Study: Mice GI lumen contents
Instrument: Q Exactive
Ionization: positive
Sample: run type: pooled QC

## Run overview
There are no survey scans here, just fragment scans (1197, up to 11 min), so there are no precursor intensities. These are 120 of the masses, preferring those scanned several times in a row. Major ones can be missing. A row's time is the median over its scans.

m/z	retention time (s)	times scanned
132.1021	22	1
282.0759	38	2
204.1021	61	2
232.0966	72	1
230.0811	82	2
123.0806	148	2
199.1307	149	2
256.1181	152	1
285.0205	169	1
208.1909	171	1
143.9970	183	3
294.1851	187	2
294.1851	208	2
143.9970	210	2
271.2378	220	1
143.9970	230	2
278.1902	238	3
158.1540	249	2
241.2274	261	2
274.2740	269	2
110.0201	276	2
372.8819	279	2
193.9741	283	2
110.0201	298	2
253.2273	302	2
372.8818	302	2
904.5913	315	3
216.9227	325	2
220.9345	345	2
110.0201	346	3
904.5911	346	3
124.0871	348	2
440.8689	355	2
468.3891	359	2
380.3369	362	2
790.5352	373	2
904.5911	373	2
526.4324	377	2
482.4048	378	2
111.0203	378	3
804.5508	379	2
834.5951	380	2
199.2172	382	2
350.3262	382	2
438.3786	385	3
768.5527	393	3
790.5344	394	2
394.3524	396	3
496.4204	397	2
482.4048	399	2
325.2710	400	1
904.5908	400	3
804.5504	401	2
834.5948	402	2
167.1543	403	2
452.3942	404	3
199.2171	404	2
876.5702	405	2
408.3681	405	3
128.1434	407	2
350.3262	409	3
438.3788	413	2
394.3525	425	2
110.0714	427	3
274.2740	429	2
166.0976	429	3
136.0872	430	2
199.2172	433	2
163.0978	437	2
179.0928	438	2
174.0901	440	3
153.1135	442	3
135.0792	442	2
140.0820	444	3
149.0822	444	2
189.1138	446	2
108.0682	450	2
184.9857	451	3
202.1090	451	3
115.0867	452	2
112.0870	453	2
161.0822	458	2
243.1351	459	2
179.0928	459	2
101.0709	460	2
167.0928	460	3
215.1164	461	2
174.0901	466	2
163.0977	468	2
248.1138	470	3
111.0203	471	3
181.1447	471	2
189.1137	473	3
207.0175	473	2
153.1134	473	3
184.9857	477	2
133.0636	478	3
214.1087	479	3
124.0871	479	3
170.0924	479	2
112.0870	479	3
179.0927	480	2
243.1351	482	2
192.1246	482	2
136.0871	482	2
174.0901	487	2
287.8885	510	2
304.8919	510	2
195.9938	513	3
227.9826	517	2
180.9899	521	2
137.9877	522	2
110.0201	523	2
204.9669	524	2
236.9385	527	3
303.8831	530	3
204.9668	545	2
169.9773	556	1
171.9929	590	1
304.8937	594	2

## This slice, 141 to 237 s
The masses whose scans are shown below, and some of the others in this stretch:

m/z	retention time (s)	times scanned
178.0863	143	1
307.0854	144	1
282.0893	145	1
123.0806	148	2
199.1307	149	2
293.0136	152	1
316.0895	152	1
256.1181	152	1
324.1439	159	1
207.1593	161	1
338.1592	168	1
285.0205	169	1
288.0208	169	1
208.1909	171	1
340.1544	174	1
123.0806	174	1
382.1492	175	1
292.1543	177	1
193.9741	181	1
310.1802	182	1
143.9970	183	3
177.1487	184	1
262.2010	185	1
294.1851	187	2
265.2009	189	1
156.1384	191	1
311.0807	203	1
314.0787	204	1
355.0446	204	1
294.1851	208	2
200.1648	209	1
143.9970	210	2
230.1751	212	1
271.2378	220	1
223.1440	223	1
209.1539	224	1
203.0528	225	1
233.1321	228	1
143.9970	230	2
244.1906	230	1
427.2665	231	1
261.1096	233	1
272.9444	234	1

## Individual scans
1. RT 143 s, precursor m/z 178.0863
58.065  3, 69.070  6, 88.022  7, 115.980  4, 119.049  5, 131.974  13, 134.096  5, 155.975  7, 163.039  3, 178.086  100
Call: Ion C10H12NO2+, likely [M+H]+ of C10H11NO2; structure open.

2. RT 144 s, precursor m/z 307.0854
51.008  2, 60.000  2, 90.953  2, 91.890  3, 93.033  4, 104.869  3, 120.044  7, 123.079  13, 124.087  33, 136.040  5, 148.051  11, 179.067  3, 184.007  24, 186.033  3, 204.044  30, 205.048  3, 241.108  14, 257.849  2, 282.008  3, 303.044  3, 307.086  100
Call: [M+H]+ of C13H14N4O3S, probably Cc1cc(C)nc(NS(=O)(=O)c2ccc(NC=O)cc2)n1.
Peak formulas, by exact mass: 93.033 = C6H5O+ | 120.044 = C7H6NO+ (piece *c1ccc(NC=O)cc1) | 123.079 = C6H9N3+• | 124.087 = C6H10N3+ (piece *Nc1nc(C)cc(C)n1) | 136.040 = C7H6NO2+ | 148.051 = C7H6N3O+ | 184.007 = C7H6NO3S+ (piece *S(=O)(=O)c1ccc(NC=O)cc1) | 186.033 = C6H8N3O2S+ (piece *S(=O)(=O)Nc1nc(C)cc(C)n1) | 204.044 = C6H10N3O3S+ | 241.108 = C13H13N4O+ (loss of H2O2S) | 307.086 = precursor
Ranked candidates for C13H14N4O3S [M+H]+: Cc1cc(C)nc(NS(=O)(=O)c2ccc(NC=O)cc2)n1 (0.71) | none of these (0.29)

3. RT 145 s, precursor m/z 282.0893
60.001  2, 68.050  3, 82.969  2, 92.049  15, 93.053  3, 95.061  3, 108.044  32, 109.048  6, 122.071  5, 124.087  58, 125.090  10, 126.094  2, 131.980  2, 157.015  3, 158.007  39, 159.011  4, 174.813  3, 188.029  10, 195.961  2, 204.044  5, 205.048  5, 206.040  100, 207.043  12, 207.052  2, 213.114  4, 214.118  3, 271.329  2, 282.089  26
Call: Fragments with one fitting formula: 124.087 C6H10N3+, 108.044 C6H6NO+, 92.049 C6H6N+.

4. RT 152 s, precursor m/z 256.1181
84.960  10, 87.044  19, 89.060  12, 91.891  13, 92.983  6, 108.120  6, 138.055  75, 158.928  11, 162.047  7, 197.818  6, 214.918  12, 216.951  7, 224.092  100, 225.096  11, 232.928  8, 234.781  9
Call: Best ion formula, uncertain: C12H18NO5+. This spectrum alone may not be enough to confirm it.
Peak formulas, by exact mass: 87.044 = C4H7O2+ | 89.060 = C4H9O2+ | 138.055 = C7H8NO2+ | 224.092 = C11H14NO4+ (loss of CH4O)

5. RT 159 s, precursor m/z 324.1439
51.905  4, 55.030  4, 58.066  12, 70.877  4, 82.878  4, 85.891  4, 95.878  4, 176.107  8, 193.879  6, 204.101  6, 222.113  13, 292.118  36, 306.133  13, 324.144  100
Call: Best ion formula, uncertain: C16H22NO6+.
Peak formulas, by exact mass: 58.066 = C3H8N+ | 176.107 = C11H14NO+ | 204.101 = C12H14NO2+ | 222.113 = C12H16NO3+ | 292.118 = C15H18NO5+ (loss of CH4O) | 306.133 = C16H20NO5+ (loss of H2O) | 324.144 = precursor

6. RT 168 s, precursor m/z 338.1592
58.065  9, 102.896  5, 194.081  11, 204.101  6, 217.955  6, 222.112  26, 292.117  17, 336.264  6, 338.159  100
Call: Best ion formula, uncertain: C17H24NO6+.
Peak formulas, by exact mass: 58.065 = C3H8N+ | 194.081 = C10H12NO3+ | 204.101 = C12H14NO2+ | 222.112 = C12H16NO3+ | 292.117 = C15H18NO5+ (loss of C2H6O) | 338.159 = precursor
Ranked candidates for C17H23NO6 [M+H]+: CCOC(=O)C1=C(C)NC(C)=C(C(=O)OCC)C1C1=COCCO1 (0.05) | CCOC(=O)CC(=O)C1CCC(c2ncc(C(=O)OCC)o2)CC1 (0.04) | CC(C)(CO)OC(=O)N1C(c2ccccc2)C(C(=O)O)OC1(C)C (in silico) (0.04) | none of these (0.87)

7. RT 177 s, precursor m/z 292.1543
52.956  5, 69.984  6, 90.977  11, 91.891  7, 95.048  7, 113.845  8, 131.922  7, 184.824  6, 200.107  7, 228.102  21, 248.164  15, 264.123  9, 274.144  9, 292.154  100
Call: Ion C16H22NO4+, likely [M+H]+ of C16H21NO4; structure open.
Peak formulas, by exact mass: 95.048 = C6H7O+ | 200.107 = C13H14NO+ (loss of C3H8O3) | 228.102 = C14H14NO2+ | 248.164 = C15H22NO2+ (loss of CO2) | 264.123 = C14H18NO4+ (loss of C2H4) | 274.144 = C16H20NO3+ (loss of H2O) | 292.154 = precursor

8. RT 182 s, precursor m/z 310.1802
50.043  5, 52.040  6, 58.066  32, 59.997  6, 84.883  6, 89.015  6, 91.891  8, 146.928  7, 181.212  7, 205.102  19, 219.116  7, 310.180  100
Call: Best ion formula, uncertain: C20H24NO2+.
Peak formulas, by exact mass: 58.066 = C3H8N+ | 205.102 = C16H13+ | 219.116 = C17H15+ (loss of C3H9NO2) | 310.180 = precursor

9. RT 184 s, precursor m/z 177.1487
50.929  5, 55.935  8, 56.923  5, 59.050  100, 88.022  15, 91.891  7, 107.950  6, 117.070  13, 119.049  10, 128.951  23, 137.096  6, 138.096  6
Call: Best ion formula, uncertain: C9H21O3+.
Peak formulas, by exact mass: 59.050 = C3H7O+

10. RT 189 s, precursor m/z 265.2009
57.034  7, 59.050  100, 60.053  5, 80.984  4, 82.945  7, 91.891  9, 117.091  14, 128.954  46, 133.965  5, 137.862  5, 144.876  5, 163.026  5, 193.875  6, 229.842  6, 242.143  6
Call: Fragments with one fitting formula: 117.091 C6H13O2+, 59.050 C3H7O+, 57.034 C3H5O+.

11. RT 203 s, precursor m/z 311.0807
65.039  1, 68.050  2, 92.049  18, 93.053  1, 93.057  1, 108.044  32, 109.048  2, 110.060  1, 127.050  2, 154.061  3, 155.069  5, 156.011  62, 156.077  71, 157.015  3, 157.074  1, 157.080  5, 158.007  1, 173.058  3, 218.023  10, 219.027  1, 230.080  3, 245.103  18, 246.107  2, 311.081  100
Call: C12H14N4O4S, seen as [M+H]+. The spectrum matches Sulfadimethoxine, COc1cc(NS(=O)(=O)c2ccc(N)cc2)nc(OC)n1 (MSI level 2). Alternative with the same formula: Sulfadoxine (COc1ncnc(NS(=O)(=O)c2ccc(N)cc2)c1OC).
Peak formulas, by exact mass: 65.039 = C5H5+ | 92.049 = C6H6N+ | 108.044 = C6H6NO+ | 110.060 = C6H8NO+ | 127.050 = C5H7N2O2+ | 154.061 = C6H8N3O2+ | 156.011 = C6H6NO2S+ | 156.077 = C6H10N3O2+ | 218.023 = C6H8N3O4S+ (loss of C6H7N) | 245.103 = C12H13N4O2+ (loss of H2O2S) | 311.081 = precursor

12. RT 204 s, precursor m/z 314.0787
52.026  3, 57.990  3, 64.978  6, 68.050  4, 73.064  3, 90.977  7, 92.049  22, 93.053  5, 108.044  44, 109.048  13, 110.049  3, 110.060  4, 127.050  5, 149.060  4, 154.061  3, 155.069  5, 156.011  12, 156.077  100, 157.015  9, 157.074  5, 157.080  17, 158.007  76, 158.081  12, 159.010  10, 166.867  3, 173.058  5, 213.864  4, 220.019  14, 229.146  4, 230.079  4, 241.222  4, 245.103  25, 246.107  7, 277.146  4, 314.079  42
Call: Fragments with one fitting formula: 158.081 C7H12NO3+, 156.077 C6H10N3O2+, 127.050 C5H7N2O2+, 108.044 C6H6NO+, 92.049 C6H6N+.

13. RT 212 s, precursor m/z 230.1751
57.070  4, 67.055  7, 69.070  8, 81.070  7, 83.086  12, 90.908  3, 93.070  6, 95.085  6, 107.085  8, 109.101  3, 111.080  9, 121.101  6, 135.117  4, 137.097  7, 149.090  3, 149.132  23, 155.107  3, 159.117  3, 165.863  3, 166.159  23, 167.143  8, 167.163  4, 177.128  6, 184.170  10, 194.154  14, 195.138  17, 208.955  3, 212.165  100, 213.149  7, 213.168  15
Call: Ion C12H24NO3+, likely [M+H]+ of C12H23NO3; structure open.
Peak formulas, by exact mass: 67.055 = C5H7+ | 69.070 = C5H9+ | 81.070 = C6H9+ | 83.086 = C6H11+ | 93.070 = C7H9+ | 95.085 = C7H11+ | 107.085 = C8H11+ | 111.080 = C7H11O+ | 121.101 = C9H13+ | 137.097 = C9H13O+ | 149.132 = C11H17+ | 166.159 = C11H20N+ (loss of CH2O2 + H2O) | 167.143 = C11H19O+ (loss of CH5NO2) | 177.128 = C12H17O+ (loss of 2 H2O + NH3) | 184.170 = C11H22NO+ (loss of CH2O2) | 194.154 = C12H20NO+ (loss of 2 H2O) | 195.138 = C12H19O2+ (loss of H2O + NH3) | 212.165 = C12H22NO2+ (loss of H2O) | 213.149 = C12H21O3+ (loss of NH3)
Ranked candidates for C12H23NO3 [M+H]+: 12-amino-12-oxododecanoic acid, NC(=O)CCCCCCCCCCC(=O)O (in silico) (0.21) | none of these (0.79)

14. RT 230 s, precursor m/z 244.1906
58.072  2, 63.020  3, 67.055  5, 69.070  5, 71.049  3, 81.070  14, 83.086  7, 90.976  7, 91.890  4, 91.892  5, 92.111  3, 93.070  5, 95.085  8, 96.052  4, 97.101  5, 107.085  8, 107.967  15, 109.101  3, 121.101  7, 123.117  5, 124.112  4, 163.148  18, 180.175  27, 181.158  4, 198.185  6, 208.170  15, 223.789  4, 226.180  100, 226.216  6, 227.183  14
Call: Ion C13H26NO3+, likely [M+H]+ of C13H25NO3; structure open.
Peak formulas, by exact mass: 67.055 = C5H7+ | 69.070 = C5H9+ | 81.070 = C6H9+ | 83.086 = C6H11+ | 93.070 = C7H9+ | 95.085 = C7H11+ | 97.101 = C7H13+ | 107.085 = C8H11+ | 121.101 = C9H13+ | 123.117 = C9H15+ | 124.112 = C8H14N+ | 163.148 = C12H19+ | 180.175 = C12H22N+ (loss of CH2O2 + H2O) | 198.185 = C12H24NO+ (loss of CH2O2) | 208.170 = C13H22NO+ (loss of 2 H2O) | 226.180 = C13H24NO2+ (loss of H2O)
Ranked candidates for C13H25NO3 [M+H]+: 13-amino-13-oxotridecanoic acid, NC(=O)CCCCCCCCCCCC(=O)O (in silico) (0.21) | none of these (0.79)

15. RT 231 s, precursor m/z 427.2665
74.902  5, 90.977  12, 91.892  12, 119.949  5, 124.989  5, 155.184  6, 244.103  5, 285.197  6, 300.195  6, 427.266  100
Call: Best ion formula, uncertain: C21H40NaO7+. This ion alone may not settle the call.

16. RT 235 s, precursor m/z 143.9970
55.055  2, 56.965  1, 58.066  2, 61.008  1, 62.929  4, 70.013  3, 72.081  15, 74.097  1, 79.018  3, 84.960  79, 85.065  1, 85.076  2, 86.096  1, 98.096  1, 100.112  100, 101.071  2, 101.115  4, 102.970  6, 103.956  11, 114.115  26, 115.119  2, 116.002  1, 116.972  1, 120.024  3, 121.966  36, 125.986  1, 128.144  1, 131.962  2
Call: Not annotated.

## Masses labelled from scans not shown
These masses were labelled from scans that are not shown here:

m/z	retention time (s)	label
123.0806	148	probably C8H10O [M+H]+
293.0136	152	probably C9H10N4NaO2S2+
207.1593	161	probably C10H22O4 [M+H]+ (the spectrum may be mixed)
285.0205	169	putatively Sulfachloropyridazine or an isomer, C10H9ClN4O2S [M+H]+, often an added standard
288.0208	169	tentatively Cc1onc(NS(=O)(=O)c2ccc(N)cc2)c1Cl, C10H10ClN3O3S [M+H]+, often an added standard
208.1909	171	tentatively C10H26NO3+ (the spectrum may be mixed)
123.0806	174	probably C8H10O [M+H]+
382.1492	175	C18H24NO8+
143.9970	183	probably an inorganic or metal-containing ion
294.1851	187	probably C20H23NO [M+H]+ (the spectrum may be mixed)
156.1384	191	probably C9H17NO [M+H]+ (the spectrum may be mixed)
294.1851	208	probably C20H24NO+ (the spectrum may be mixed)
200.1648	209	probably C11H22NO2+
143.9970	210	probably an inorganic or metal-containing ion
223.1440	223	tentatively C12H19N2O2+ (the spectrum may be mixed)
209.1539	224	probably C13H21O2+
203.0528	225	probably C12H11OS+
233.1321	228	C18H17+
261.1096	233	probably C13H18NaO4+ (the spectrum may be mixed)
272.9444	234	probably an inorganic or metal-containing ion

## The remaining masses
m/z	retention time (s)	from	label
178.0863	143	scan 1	probably C10H11NO2 [M+H]+
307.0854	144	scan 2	likely Cc1cc(C)nc(NS(=O)(=O)c2ccc(NC=O)cc2)n1, C13H14N4O3S [M+H]+
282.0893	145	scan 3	not assigned
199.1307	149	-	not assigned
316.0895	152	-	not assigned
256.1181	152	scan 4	tentatively C12H18NO5+
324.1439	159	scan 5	tentatively C16H22NO6+
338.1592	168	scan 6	tentatively C17H24NO6+
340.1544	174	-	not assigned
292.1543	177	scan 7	probably C16H21NO4 [M+H]+
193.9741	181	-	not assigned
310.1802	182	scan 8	tentatively C20H24NO2+
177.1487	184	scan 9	tentatively C9H21O3+
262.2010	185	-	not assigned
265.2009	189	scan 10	not assigned
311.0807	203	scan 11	putatively Sulfadimethoxine or an isomer, C12H14N4O4S [M+H]+, often an added standard
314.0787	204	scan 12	not assigned
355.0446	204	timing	probably [M+2Na-H]+ of the molecule that gives 311.0807 (putatively Sulfadimethoxine or an isomer), often an added standard
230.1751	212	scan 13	probably C12H23NO3 [M+H]+
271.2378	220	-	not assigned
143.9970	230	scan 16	not assigned
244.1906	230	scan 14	probably C13H25NO3 [M+H]+
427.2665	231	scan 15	tentatively C21H40NaO7+

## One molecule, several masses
- At 203 s, 2 masses probably come from one molecule, putatively Sulfadimethoxine or an isomer (C12H14N4O4S), often an added standard: 311.0807 [M+H]+ and 355.0446 [M+2Na-H]+.